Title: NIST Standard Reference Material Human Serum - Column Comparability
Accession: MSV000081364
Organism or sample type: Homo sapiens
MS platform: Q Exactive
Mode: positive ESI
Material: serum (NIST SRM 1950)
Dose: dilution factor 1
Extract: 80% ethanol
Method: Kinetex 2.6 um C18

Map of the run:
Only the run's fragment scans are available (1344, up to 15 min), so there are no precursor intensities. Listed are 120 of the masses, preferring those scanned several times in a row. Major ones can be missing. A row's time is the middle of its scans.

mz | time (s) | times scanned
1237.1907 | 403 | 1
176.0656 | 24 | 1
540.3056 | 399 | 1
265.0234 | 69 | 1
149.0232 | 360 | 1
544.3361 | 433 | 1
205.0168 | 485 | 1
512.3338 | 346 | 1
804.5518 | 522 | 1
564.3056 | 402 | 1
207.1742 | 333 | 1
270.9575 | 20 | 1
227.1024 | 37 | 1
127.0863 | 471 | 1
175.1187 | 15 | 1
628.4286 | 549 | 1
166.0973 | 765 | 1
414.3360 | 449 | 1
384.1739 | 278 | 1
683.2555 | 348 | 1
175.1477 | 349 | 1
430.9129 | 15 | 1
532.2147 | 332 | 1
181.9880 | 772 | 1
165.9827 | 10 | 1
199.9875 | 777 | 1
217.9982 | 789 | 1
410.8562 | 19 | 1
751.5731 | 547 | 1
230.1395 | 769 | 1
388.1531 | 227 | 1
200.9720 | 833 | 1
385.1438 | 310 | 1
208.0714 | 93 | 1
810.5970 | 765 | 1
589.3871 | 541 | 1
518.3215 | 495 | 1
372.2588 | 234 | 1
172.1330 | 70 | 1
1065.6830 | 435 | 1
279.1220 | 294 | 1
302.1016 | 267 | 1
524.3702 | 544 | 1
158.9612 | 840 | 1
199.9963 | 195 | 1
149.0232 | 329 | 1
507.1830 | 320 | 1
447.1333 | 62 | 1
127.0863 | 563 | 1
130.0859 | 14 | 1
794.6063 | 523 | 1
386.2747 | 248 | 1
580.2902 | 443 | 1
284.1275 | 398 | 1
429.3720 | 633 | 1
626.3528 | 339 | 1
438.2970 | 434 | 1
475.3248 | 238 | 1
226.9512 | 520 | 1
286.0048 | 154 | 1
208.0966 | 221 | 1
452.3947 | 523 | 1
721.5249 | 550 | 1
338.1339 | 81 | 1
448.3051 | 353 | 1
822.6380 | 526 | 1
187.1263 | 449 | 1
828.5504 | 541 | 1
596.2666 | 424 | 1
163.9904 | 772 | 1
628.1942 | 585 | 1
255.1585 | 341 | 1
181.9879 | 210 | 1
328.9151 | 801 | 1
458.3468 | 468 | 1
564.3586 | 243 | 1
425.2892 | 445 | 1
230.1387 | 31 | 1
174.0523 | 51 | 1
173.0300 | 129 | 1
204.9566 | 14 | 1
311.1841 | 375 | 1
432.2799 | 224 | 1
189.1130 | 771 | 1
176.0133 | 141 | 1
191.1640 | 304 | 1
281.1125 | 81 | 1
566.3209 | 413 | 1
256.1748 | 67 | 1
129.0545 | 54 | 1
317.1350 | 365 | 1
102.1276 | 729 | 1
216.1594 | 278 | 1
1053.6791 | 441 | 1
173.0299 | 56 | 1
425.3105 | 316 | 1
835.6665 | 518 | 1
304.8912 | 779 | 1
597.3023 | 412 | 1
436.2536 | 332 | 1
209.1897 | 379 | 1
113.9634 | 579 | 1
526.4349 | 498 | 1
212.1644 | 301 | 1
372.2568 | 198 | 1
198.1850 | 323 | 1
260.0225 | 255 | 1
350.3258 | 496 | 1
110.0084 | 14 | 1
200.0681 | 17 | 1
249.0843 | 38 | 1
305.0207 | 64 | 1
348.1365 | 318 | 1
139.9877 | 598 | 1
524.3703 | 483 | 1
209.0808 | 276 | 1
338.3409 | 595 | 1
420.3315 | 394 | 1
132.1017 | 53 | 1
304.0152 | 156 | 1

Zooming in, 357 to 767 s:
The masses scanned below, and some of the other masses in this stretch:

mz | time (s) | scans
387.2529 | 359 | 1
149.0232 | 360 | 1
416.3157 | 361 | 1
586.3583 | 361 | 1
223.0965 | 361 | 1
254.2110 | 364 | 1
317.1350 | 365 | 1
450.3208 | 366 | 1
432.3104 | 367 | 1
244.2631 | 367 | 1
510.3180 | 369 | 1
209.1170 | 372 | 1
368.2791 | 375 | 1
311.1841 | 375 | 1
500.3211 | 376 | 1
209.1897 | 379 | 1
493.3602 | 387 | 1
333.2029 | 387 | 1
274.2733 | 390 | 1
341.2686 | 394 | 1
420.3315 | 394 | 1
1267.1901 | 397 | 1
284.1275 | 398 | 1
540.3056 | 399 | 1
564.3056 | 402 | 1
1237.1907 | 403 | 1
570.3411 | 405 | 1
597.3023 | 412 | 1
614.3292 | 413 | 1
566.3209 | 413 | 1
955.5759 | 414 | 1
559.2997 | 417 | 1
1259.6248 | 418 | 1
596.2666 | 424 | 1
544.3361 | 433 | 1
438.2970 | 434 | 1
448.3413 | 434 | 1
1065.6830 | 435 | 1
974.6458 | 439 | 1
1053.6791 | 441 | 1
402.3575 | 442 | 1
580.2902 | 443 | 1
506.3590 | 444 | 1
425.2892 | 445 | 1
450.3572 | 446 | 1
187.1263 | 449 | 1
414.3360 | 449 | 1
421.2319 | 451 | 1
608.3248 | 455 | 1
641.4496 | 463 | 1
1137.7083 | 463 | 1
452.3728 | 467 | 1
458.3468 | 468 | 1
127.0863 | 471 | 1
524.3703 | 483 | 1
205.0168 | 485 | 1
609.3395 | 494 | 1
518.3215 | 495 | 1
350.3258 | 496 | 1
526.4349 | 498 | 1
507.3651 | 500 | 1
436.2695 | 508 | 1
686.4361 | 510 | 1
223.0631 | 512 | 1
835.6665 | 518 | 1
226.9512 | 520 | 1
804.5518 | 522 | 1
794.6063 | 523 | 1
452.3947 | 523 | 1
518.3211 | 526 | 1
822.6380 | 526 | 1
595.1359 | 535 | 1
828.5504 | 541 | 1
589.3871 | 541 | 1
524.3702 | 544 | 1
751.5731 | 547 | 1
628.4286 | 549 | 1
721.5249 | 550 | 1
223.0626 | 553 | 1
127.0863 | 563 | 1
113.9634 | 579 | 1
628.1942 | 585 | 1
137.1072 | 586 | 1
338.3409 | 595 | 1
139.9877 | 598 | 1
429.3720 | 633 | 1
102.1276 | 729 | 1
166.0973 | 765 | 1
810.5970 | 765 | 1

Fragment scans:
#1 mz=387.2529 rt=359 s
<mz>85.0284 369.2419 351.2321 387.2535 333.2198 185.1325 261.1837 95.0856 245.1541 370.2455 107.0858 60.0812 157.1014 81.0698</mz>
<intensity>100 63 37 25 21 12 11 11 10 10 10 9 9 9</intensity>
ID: Composition C24H35O4+; not identified further. Likely class: Steroids and steroid derivatives.
Peaks: m/z 387.2535 C24H35O4+ (precursor) | m/z 369.2419 C24H33O3+ loss of H2O | m/z 351.2321 C24H31O2+ loss of 2 H2O | m/z 333.2198 C24H29O+ loss of 3 H2O | m/z 245.1541 C16H21O2+ | m/z 185.1325 C14H17+ | m/z 157.1014 C12H13+ | m/z 107.0858 C8H11+ | m/z 95.0856 C7H11+ | m/z 85.0284 C4H5O2+ | m/z 81.0698 C6H9+

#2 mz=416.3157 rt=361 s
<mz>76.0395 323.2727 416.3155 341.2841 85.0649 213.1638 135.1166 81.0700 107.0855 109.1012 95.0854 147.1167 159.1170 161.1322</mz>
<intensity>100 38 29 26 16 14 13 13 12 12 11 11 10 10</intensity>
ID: Composition C26H42NO3+; not identified further. Likely class: Steroids and steroid derivatives.
Peaks: m/z 416.3155 C26H42NO3+ (precursor) | m/z 341.2841 C24H37O+ loss of C2H5NO2 | m/z 323.2727 C24H35+ loss of C2H7NO3 | m/z 213.1638 C16H21+ | m/z 161.1322 C12H17+ | m/z 159.1170 C12H15+ | m/z 147.1167 C11H15+ | m/z 135.1166 C10H15+ | m/z 109.1012 C8H13+ | m/z 107.0855 C8H11+ | m/z 95.0854 C7H11+ | m/z 85.0649 C5H9O+ | m/z 81.0700 C6H9+ | m/z 76.0395 C2H6NO2+

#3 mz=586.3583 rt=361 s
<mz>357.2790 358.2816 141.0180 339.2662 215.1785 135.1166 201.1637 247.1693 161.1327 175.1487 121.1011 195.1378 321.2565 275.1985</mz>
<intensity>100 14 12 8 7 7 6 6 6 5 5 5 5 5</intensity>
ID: C30H52NO10+; most likely C30H48O10 as [M+NH4]+. No structure assigned. Likely class: Steroids and steroid derivatives.
Possible structures for C30H48O10 [M+NH4]+ (probability): CC(CCC(=O)O)C1CCC2C3C(O)CC4CC(OC5OC(C(=O)O)C(O)C(O)C5O)CCC4(C)C3CCC12C 14% | chenodeoxycholoyl-24-O-(beta-glucuronate), CC(CCC(=O)OC1OC(C(=O)O)C(O)C(O)C1O)C1CCC2C3C(O)CC4CC(O)CCC4(C)C3CCC12C 11% | hyodeoxycholate 6-O-(beta-glucuronate), CC(CCC(=O)O)C1CCC2C3CC(OC4OC(C(=O)O)C(O)C(O)C4O)C4CC(O)CCC4(C)C3CCC12C 6% | deoxycholic acid 3-glucuronide, CC(CCC(=O)O)C1CCC2C3CCC4CC(OC5OC(C(=O)O)C(O)C(O)C5O)CCC4(C)C3CC(O)C12C 5% | none of these 64%
Peaks: m/z 357.2790 C24H37O2+ | m/z 321.2565 C24H33+ | m/z 247.1693 C16H23O2+ | m/z 215.1785 C16H23+ | m/z 201.1637 C15H21+ | m/z 195.1378 C12H19O2+ | m/z 175.1487 C13H19+ | m/z 161.1327 C12H17+ | m/z 141.0180 C6H5O4+ | m/z 135.1166 C10H15+ | m/z 121.1011 C9H13+

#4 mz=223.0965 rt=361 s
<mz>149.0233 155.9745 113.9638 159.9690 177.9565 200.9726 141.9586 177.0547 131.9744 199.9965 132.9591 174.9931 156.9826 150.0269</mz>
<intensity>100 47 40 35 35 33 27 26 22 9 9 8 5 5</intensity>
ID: [M+H]+ of C12H14O4; probably Diethyl phthalate, CCOC(=O)c1ccccc1C(=O)OCC or a near isomer. Some main peaks are unassigned, so the spectrum may be mixed.

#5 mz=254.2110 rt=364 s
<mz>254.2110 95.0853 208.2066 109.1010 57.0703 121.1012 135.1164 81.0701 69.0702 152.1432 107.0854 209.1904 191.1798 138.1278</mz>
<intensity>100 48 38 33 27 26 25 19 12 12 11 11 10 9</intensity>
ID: Composition C15H28NO2+; not identified further.
Peaks: m/z 254.2110 C15H28NO2+ (precursor) | m/z 209.1904 C14H25O+ loss of CH3NO | m/z 208.2066 C14H26N+ loss of CH2O2 | m/z 191.1798 C14H23+ loss of CH5NO2 | m/z 152.1432 C10H18N+ | m/z 138.1278 C9H16N+ | m/z 135.1164 C10H15+ | m/z 121.1012 C9H13+ | m/z 109.1010 C8H13+ | m/z 107.0854 C8H11+ | m/z 95.0853 C7H11+ | m/z 81.0701 C6H9+ | m/z 69.0702 C5H9+ | m/z 57.0703 C4H9+

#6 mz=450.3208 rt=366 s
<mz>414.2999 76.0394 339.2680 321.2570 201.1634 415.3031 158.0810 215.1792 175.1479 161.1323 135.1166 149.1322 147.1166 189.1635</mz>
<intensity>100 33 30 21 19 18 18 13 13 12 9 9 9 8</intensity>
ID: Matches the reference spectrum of Glycoursodeoxycholic acid. Formula C26H43NO5, ion [M+H]+, structure C1CC2(C)C(C(C)CCC(=O)NCC(=O)O)CCC2C2C(O)CC3CC(O)CCC3(C)C12. (Steroids and steroid derivatives).
Peaks: m/z 414.2999 C26H40NO3+ loss of 2 H2O | m/z 339.2680 C24H35O+ | m/z 321.2570 C24H33+ | m/z 215.1792 C16H23+ | m/z 201.1634 C15H21+ | m/z 189.1635 C14H21+ | m/z 175.1479 C13H19+ | m/z 161.1323 C12H17+ | m/z 158.0810 C7H12NO3+ | m/z 149.1322 C11H17+ | m/z 147.1166 C11H15+ | m/z 135.1166 C10H15+ | m/z 76.0394 C2H6NO2+

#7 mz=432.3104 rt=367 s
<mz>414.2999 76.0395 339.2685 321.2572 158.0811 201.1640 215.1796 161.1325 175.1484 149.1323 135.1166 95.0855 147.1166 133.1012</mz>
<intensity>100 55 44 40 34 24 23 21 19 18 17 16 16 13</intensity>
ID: Comes out with scan 6, and together they fit one molecule, C26H43NO5, as [M+H]+ there and [M+H-H2O]+ here. That would make the ion C26H42NO4+.
Peaks: m/z 414.2999 C26H40NO3+ loss of H2O | m/z 339.2685 C24H35O+ loss of C2H7NO3 | m/z 321.2572 C24H33+ | m/z 215.1796 C16H23+ | m/z 201.1640 C15H21+ | m/z 175.1484 C13H19+ | m/z 161.1325 C12H17+ | m/z 158.0811 C7H12NO3+ | m/z 149.1323 C11H17+ | m/z 147.1166 C11H15+ | m/z 135.1166 C10H15+ | m/z 133.1012 C10H13+ | m/z 95.0855 C7H11+ | m/z 76.0395 C2H6NO2+

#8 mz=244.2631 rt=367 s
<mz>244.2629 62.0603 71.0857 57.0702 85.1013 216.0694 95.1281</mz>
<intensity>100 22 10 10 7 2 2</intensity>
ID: Composition C15H34NO+; not identified further.
Peaks: m/z 244.2629 C15H34NO+ (precursor) | m/z 85.1013 C6H13+ | m/z 71.0857 C5H11+ | m/z 62.0603 C2H8NO+ | m/z 57.0702 C4H9+

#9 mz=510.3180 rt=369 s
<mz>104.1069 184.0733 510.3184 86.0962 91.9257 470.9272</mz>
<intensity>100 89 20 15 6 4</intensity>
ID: A weak lead: LPC 16:1;O, C24H48NO8P, [M+H]+.
Peaks: m/z 510.3184 C24H49NO8P+ (precursor) | m/z 184.0733 C5H15NO4P+ | m/z 104.1069 C5H14NO+ | m/z 86.0962 C5H12N+

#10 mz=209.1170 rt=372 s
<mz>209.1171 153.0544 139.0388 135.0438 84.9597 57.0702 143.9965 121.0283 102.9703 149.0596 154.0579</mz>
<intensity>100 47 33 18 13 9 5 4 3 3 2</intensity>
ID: Composition C12H17O3+; not identified further.
Peaks: m/z 209.1171 C12H17O3+ (precursor) | m/z 153.0544 C8H9O3+ loss of C4H8 | m/z 149.0596 C9H9O2+ loss of C3H8O | m/z 139.0388 C7H7O3+ loss of C5H10 | m/z 135.0438 C8H7O2+ loss of C4H10O | m/z 121.0283 C7H5O2+ loss of C5H12O | m/z 57.0702 C4H9+

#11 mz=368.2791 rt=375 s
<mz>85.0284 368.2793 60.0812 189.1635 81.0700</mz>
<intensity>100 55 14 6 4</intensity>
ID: Composition C21H38NO4+; not identified further. Likely class: Fatty Acyls.
Peaks: m/z 368.2793 C21H38NO4+ (precursor) | m/z 189.1635 C14H21+ | m/z 85.0284 C4H5O2+ | m/z 81.0700 C6H9+ | m/z 60.0812 C3H10N+

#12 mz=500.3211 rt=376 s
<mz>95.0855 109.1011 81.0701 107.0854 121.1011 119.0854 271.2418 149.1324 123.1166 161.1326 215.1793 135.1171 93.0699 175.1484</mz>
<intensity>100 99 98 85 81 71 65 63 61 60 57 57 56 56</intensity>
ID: C26H46NO8+; most likely C26H42O8 as [M+NH4]+. No structure assigned.
Peaks: m/z 271.2418 C20H31+ | m/z 215.1793 C16H23+ | m/z 175.1484 C13H19+ | m/z 161.1326 C12H17+ | m/z 149.1324 C11H17+ | m/z 135.1171 C10H15+ | m/z 123.1166 C9H15+ | m/z 121.1011 C9H13+ | m/z 119.0854 C9H11+ | m/z 109.1011 C8H13+ | m/z 107.0854 C8H11+ | m/z 95.0855 C7H11+ | m/z 93.0699 C7H9+ | m/z 81.0701 C6H9+

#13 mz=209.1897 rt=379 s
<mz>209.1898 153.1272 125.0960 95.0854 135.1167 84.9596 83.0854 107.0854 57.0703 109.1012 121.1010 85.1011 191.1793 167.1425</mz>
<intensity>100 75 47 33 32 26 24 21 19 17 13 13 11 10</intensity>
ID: Composition C14H25O+; not identified further.
Peaks: m/z 209.1898 C14H25O+ (precursor) | m/z 191.1793 C14H23+ loss of H2O | m/z 167.1425 C11H19O+ loss of C3H6 | m/z 153.1272 C10H17O+ loss of C4H8 | m/z 135.1167 C10H15+ loss of C4H10O | m/z 125.0960 C8H13O+ loss of C6H12 | m/z 121.1010 C9H13+ loss of C5H12O | m/z 109.1012 C8H13+ | m/z 107.0854 C8H11+ | m/z 95.0854 C7H11+ | m/z 85.1011 C6H13+ | m/z 83.0854 C6H11+ | m/z 57.0703 C4H9+

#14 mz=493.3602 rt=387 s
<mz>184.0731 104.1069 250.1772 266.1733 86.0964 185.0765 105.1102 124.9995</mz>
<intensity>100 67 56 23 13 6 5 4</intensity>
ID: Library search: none. Ranked ion formulas (unconfirmed): C26H50N2NaO5+ 0.08. By mass alone: 104.1069 C5H14NO+, 86.0964 C5H12N+. Often a marker: 104.1069 (choline); isomers are possible.

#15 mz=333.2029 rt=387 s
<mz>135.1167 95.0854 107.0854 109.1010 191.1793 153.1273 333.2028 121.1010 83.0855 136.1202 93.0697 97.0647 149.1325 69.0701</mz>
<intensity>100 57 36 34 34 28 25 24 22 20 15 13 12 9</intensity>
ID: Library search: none. Ranked ion formulas (unconfirmed): C18H30NaO4+ 0.21. By mass alone: 153.1273 C10H17O+, 149.1325 C11H17+, 135.1167 C10H15+, 121.1010 C9H13+, 109.1010 C8H13+, 107.0854 C8H11+, 97.0647 C6H9O+, 95.0854 C7H11+, 93.0697 C7H9+, 83.0855 C6H11+, 69.0701 C5H9+.

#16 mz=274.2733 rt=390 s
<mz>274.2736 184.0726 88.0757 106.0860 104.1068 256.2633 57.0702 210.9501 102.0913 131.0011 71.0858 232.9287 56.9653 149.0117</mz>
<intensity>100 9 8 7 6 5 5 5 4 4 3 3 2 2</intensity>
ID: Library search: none. Formula: undetermined. Mass differences fit H2O to 256.2633. By mass alone: 106.0860 C4H12NO2+, 104.1068 C5H14NO+, 102.0913 C5H12NO+, 88.0757 C4H10NO+, 71.0858 C5H11+, 57.0702 C4H9+. Often a marker: 104.1068 (choline); isomers are possible.

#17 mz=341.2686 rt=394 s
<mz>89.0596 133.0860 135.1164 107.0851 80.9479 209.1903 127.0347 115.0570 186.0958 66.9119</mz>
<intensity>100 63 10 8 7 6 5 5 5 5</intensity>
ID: C20H37O4+; most likely C20H36O4 as [M+H]+. No structure assigned.
Peaks: m/z 209.1903 C14H25O+ | m/z 135.1164 C10H15+ | m/z 107.0851 C8H11+

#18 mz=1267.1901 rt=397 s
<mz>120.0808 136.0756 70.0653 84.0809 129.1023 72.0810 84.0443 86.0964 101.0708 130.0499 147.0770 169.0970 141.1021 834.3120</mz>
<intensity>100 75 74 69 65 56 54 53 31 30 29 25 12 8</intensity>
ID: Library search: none. Formula: undetermined. By mass alone: 169.0970 C8H13N2O2+, 141.1021 C7H13N2O+, 136.0756 C8H10NO+, 130.0499 C5H8NO3+, 129.1023 C6H13N2O+, 120.0808 C8H10N+, 101.0708 C4H9N2O+, 86.0964 C5H12N+, 84.0809 C5H10N+, 84.0443 C4H6NO+, 72.0810 C4H10N+, 70.0653 C4H8N+. Often a marker: 136.0756 (tyrosine immonium), 120.0808 (phenylalanine immonium), 86.0964 (leucine or isoleucine immonium); isomers are possible.

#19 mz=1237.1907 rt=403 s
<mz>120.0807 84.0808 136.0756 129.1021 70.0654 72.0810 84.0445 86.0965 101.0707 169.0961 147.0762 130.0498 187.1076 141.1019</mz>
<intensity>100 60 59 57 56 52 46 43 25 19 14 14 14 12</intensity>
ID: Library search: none. Formula: undetermined. By mass alone: 147.0762 C5H11N2O3+, 141.1019 C7H13N2O+, 136.0756 C8H10NO+, 130.0498 C5H8NO3+, 129.1021 C6H13N2O+, 120.0807 C8H10N+, 101.0707 C4H9N2O+, 86.0965 C5H12N+, 84.0808 C5H10N+, 84.0445 C4H6NO+, 72.0810 C4H10N+, 70.0654 C4H8N+. Often a marker: 136.0756 (tyrosine immonium), 120.0807 (phenylalanine immonium), 86.0965 (leucine or isoleucine immonium); isomers are possible.

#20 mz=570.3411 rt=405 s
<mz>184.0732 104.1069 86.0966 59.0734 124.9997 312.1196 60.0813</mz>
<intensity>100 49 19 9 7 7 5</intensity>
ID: A weak lead: LPC 18:1;O3, C26H52NO10P, [M+H]+. A better scan would help confirm this.
Peaks: m/z 312.1196 C11H23NO7P+ | m/z 184.0732 C5H15NO4P+ | m/z 124.9997 C2H6O4P+ | m/z 104.1069 C5H14NO+ | m/z 86.0966 C5H12N+ | m/z 60.0813 C3H10N+

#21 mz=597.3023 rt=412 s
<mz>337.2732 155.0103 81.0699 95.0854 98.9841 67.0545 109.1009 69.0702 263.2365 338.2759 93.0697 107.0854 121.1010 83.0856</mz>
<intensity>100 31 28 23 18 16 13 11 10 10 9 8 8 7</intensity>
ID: A weak lead: LPI 18:2, C27H49O12P, [M+H]+.
Peaks: m/z 337.2732 C21H37O3+ | m/z 263.2365 C18H31O+ | m/z 155.0103 C3H8O5P+ | m/z 121.1010 C9H13+ | m/z 109.1009 C8H13+ | m/z 107.0854 C8H11+ | m/z 98.9841 H4O4P+ | m/z 95.0854 C7H11+ | m/z 93.0697 C7H9+ | m/z 83.0856 C6H11+ | m/z 81.0699 C6H9+ | m/z 69.0702 C5H9+ | m/z 67.0545 C5H7+

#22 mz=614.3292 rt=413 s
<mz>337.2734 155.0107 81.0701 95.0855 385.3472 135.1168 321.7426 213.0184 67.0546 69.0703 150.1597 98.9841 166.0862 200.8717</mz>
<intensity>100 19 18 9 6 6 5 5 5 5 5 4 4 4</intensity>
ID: Elutes with scan 21, and together they fit one molecule, C27H49O12P, as [M+H]+ there and [M+NH4]+ here. A weak lead: LPI 18:2, C27H49O12P, [M+NH4]+.
Peaks: m/z 337.2734 C21H37O3+ | m/z 166.0862 C9H12NO2+ | m/z 155.0107 C3H8O5P+ | m/z 135.1168 C10H15+ | m/z 98.9841 H4O4P+ | m/z 95.0855 C7H11+ | m/z 81.0701 C6H9+ | m/z 69.0703 C5H9+ | m/z 67.0546 C5H7+

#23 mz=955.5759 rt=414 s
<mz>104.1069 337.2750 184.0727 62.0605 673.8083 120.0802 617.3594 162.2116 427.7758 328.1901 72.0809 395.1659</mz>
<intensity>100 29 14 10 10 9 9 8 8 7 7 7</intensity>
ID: Tentative composition C46H89N2O14P2+. A better scan would help confirm this.
Peaks: m/z 328.1901 C20H26NO3+ | m/z 184.0727 C5H15NO4P+ | m/z 120.0802 C8H10N+ | m/z 104.1069 C5H14NO+ | m/z 72.0809 C4H10N+ | m/z 62.0605 C2H8NO+

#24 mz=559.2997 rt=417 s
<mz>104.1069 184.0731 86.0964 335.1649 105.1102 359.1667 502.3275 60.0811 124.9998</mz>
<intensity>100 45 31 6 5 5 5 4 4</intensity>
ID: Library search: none. Formula: undetermined. By mass alone: 104.1069 C5H14NO+, 86.0964 C5H12N+. Often a marker: 104.1069 (choline); isomers are possible.

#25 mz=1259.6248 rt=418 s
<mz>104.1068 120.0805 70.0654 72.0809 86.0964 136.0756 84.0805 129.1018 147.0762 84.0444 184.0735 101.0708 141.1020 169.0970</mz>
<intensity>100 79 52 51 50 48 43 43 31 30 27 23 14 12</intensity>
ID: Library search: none. Formula: undetermined. By mass alone: 169.0970 C8H13N2O2+, 147.0762 C5H11N2O3+, 141.1020 C7H13N2O+, 136.0756 C8H10NO+, 129.1018 C6H13N2O+, 120.0805 C8H10N+, 104.1068 C5H14NO+, 101.0708 C4H9N2O+, 86.0964 C5H12N+, 84.0805 C5H10N+, 84.0444 C4H6NO+, 72.0809 C4H10N+, 70.0654 C4H8N+. Often a marker: 136.0756 (tyrosine immonium), 120.0805 (phenylalanine immonium), 104.1068 (choline); isomers are possible.

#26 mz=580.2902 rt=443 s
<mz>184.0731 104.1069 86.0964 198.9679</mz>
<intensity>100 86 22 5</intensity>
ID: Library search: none. Formula: undetermined. By mass alone: 104.1069 C5H14NO+, 86.0964 C5H12N+. Often a marker: 104.1069 (choline); isomers are possible.

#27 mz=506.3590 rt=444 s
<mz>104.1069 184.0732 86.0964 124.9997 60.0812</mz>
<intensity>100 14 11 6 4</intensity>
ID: Probably LPC O-18:2, C26H52NO6P, as [M+H]+.
Peaks: m/z 184.0732 C5H15NO4P+ | m/z 124.9997 C2H6O4P+ | m/z 104.1069 C5H14NO+ | m/z 86.0964 C5H12N+ | m/z 60.0812 C3H10N+

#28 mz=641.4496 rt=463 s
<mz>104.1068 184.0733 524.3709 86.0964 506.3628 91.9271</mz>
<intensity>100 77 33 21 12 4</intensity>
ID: A weak lead: PC 23:0;O, C31H62NO9P, [M+NH4]+.
Peaks: m/z 524.3709 C26H55NO7P+ | m/z 506.3628 C29H51N2O3P+• | m/z 184.0733 C5H15NO4P+ | m/z 104.1068 C5H14NO+ | m/z 86.0964 C5H12N+

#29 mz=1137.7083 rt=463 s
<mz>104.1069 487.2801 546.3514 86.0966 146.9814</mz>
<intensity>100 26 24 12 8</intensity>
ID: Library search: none. Formula: undetermined. By mass alone: 104.1069 C5H14NO+, 86.0966 C5H12N+. Often a marker: 104.1069 (choline); isomers are possible.

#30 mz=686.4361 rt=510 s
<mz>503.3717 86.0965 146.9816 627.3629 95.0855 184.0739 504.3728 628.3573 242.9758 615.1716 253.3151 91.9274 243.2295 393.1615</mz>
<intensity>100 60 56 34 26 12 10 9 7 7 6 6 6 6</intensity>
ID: Probably PC 26:1;O, C34H66NO9P, as [M+Na]+.
Peaks: m/z 628.3573 C30H56NNaO9P+ loss of C4H10 | m/z 627.3629 C31H57NaO9P+ loss of C3H9N | m/z 146.9816 C2H5NaO4P+ | m/z 95.0855 C7H11+ | m/z 86.0965 C5H12N+

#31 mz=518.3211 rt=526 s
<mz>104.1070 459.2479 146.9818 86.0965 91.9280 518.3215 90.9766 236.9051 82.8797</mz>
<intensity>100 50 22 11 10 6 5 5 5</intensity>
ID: Probably LPC 16:0, C24H50NO7P, as [M+Na]+.
Peaks: m/z 518.3215 C24H50NNaO7P+ (precursor) | m/z 459.2479 C21H41NaO7P+ loss of C3H9N | m/z 146.9818 C2H5NaO4P+ | m/z 104.1070 C5H14NO+ | m/z 86.0965 C5H12N+

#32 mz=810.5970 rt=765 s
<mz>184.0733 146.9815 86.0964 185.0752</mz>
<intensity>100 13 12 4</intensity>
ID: A weak lead: PC 38:4, C46H84NO8P, [M+H]+. This ion alone may not settle the call.
Peaks: m/z 184.0733 C5H15NO4P+ | m/z 86.0964 C5H12N+

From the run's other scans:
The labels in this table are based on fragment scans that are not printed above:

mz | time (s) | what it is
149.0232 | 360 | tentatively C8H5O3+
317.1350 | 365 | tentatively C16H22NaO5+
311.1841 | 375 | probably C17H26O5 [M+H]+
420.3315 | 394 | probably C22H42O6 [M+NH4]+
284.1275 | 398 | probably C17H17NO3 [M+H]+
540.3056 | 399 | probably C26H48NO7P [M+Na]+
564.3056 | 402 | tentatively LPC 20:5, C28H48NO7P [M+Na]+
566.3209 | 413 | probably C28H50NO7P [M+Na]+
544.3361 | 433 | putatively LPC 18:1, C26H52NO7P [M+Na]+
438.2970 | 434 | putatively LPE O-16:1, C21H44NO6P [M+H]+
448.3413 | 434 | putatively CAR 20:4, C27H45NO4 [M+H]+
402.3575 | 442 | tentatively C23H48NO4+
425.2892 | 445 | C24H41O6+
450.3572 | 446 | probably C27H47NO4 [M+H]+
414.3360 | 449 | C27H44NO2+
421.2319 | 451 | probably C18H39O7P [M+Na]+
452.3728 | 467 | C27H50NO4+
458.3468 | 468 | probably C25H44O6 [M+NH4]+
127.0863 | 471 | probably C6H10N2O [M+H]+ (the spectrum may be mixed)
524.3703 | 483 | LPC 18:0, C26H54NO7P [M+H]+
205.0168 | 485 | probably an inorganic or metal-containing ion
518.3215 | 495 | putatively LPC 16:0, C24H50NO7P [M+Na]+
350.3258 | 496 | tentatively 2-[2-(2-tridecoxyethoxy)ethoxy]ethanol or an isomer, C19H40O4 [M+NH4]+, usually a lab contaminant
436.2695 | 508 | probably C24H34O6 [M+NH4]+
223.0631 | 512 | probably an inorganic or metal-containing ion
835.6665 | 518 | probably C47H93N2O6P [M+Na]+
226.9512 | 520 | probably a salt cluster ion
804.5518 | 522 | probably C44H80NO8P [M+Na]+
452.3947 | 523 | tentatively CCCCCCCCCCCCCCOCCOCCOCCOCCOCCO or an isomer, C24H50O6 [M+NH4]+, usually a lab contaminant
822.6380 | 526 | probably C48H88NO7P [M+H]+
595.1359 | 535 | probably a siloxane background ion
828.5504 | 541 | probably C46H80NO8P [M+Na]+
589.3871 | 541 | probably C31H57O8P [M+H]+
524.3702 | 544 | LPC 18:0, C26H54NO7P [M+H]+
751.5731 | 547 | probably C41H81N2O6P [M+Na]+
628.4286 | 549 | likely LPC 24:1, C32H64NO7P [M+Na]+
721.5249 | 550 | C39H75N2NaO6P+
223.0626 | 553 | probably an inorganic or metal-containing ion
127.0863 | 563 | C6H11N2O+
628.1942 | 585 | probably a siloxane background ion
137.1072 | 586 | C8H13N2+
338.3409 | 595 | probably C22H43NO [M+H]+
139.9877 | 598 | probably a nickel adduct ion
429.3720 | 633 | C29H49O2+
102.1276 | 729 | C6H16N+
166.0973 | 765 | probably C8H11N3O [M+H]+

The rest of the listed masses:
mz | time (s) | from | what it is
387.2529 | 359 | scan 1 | C24H35O4+
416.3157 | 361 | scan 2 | C26H42NO3+
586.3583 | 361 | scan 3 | probably C30H48O10 [M+NH4]+
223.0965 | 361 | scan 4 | likely Diethyl phthalate or an isomer, C12H14O4 [M+H]+ (the spectrum may be mixed), usually a lab contaminant
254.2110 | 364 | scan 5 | C15H28NO2+
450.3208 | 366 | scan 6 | putatively Glycoursodeoxycholic acid, C26H43NO5 [M+H]+
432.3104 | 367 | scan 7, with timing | probably [M+H-H2O]+ of the molecule that gives 450.3208 (putatively Glycoursodeoxycholic acid)
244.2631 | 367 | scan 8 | C15H34NO+
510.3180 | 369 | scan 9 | tentatively LPC 16:1;O, C24H48NO8P [M+H]+
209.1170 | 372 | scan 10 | C12H17O3+
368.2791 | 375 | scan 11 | C21H38NO4+
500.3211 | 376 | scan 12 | probably C26H42O8 [M+NH4]+
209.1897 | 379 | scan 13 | C14H25O+
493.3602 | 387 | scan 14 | unlabelled
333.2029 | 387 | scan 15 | unlabelled
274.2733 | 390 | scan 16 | unlabelled
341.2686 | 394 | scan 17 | probably C20H36O4 [M+H]+
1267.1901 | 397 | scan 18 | unlabelled
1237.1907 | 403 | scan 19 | unlabelled
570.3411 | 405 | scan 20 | tentatively LPC 18:1;O3, C26H52NO10P [M+H]+
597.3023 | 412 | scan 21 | tentatively LPI 18:2, C27H49O12P [M+H]+
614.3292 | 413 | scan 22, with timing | probably [M+NH4]+ of the molecule that gives 597.3023 (tentatively LPI 18:2)
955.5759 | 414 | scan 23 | tentatively C46H89N2O14P2+
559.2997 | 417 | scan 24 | unlabelled
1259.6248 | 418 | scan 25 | unlabelled
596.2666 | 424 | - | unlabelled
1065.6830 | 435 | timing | probably [2M+Na]+ of the molecule that gives 544.3361 (putatively LPC 18:1)
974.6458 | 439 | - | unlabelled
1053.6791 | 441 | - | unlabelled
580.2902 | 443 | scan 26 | unlabelled
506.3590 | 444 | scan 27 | likely LPC O-18:2, C26H52NO6P [M+H]+
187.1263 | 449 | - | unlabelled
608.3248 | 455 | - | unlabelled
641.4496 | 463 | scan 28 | tentatively PC 23:0;O, C31H62NO9P [M+NH4]+
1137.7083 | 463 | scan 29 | unlabelled
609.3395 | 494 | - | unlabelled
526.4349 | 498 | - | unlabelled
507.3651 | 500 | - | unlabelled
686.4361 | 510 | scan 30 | likely PC 26:1;O, C34H66NO9P [M+Na]+
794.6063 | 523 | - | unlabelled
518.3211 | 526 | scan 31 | likely LPC 16:0, C24H50NO7P [M+Na]+
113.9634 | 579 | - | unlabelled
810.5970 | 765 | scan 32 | tentatively PC 38:4, C46H84NO8P [M+H]+

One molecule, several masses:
- At 366 s, 2 masses probably come from one molecule, putatively Glycoursodeoxycholic acid (C26H43NO5): 450.3208 [M+H]+ and 432.3104 [M+H-H2O]+.
- At 412 s, 2 masses probably come from one molecule, tentatively LPI 18:2 (C27H49O12P): 597.3023 [M+H]+ and 614.3292 [M+NH4]+.
- At 433 s, 2 masses probably come from one molecule, putatively LPC 18:1 (C26H52NO7P): 544.3361 [M+Na]+ and 1065.6830 [2M+Na]+.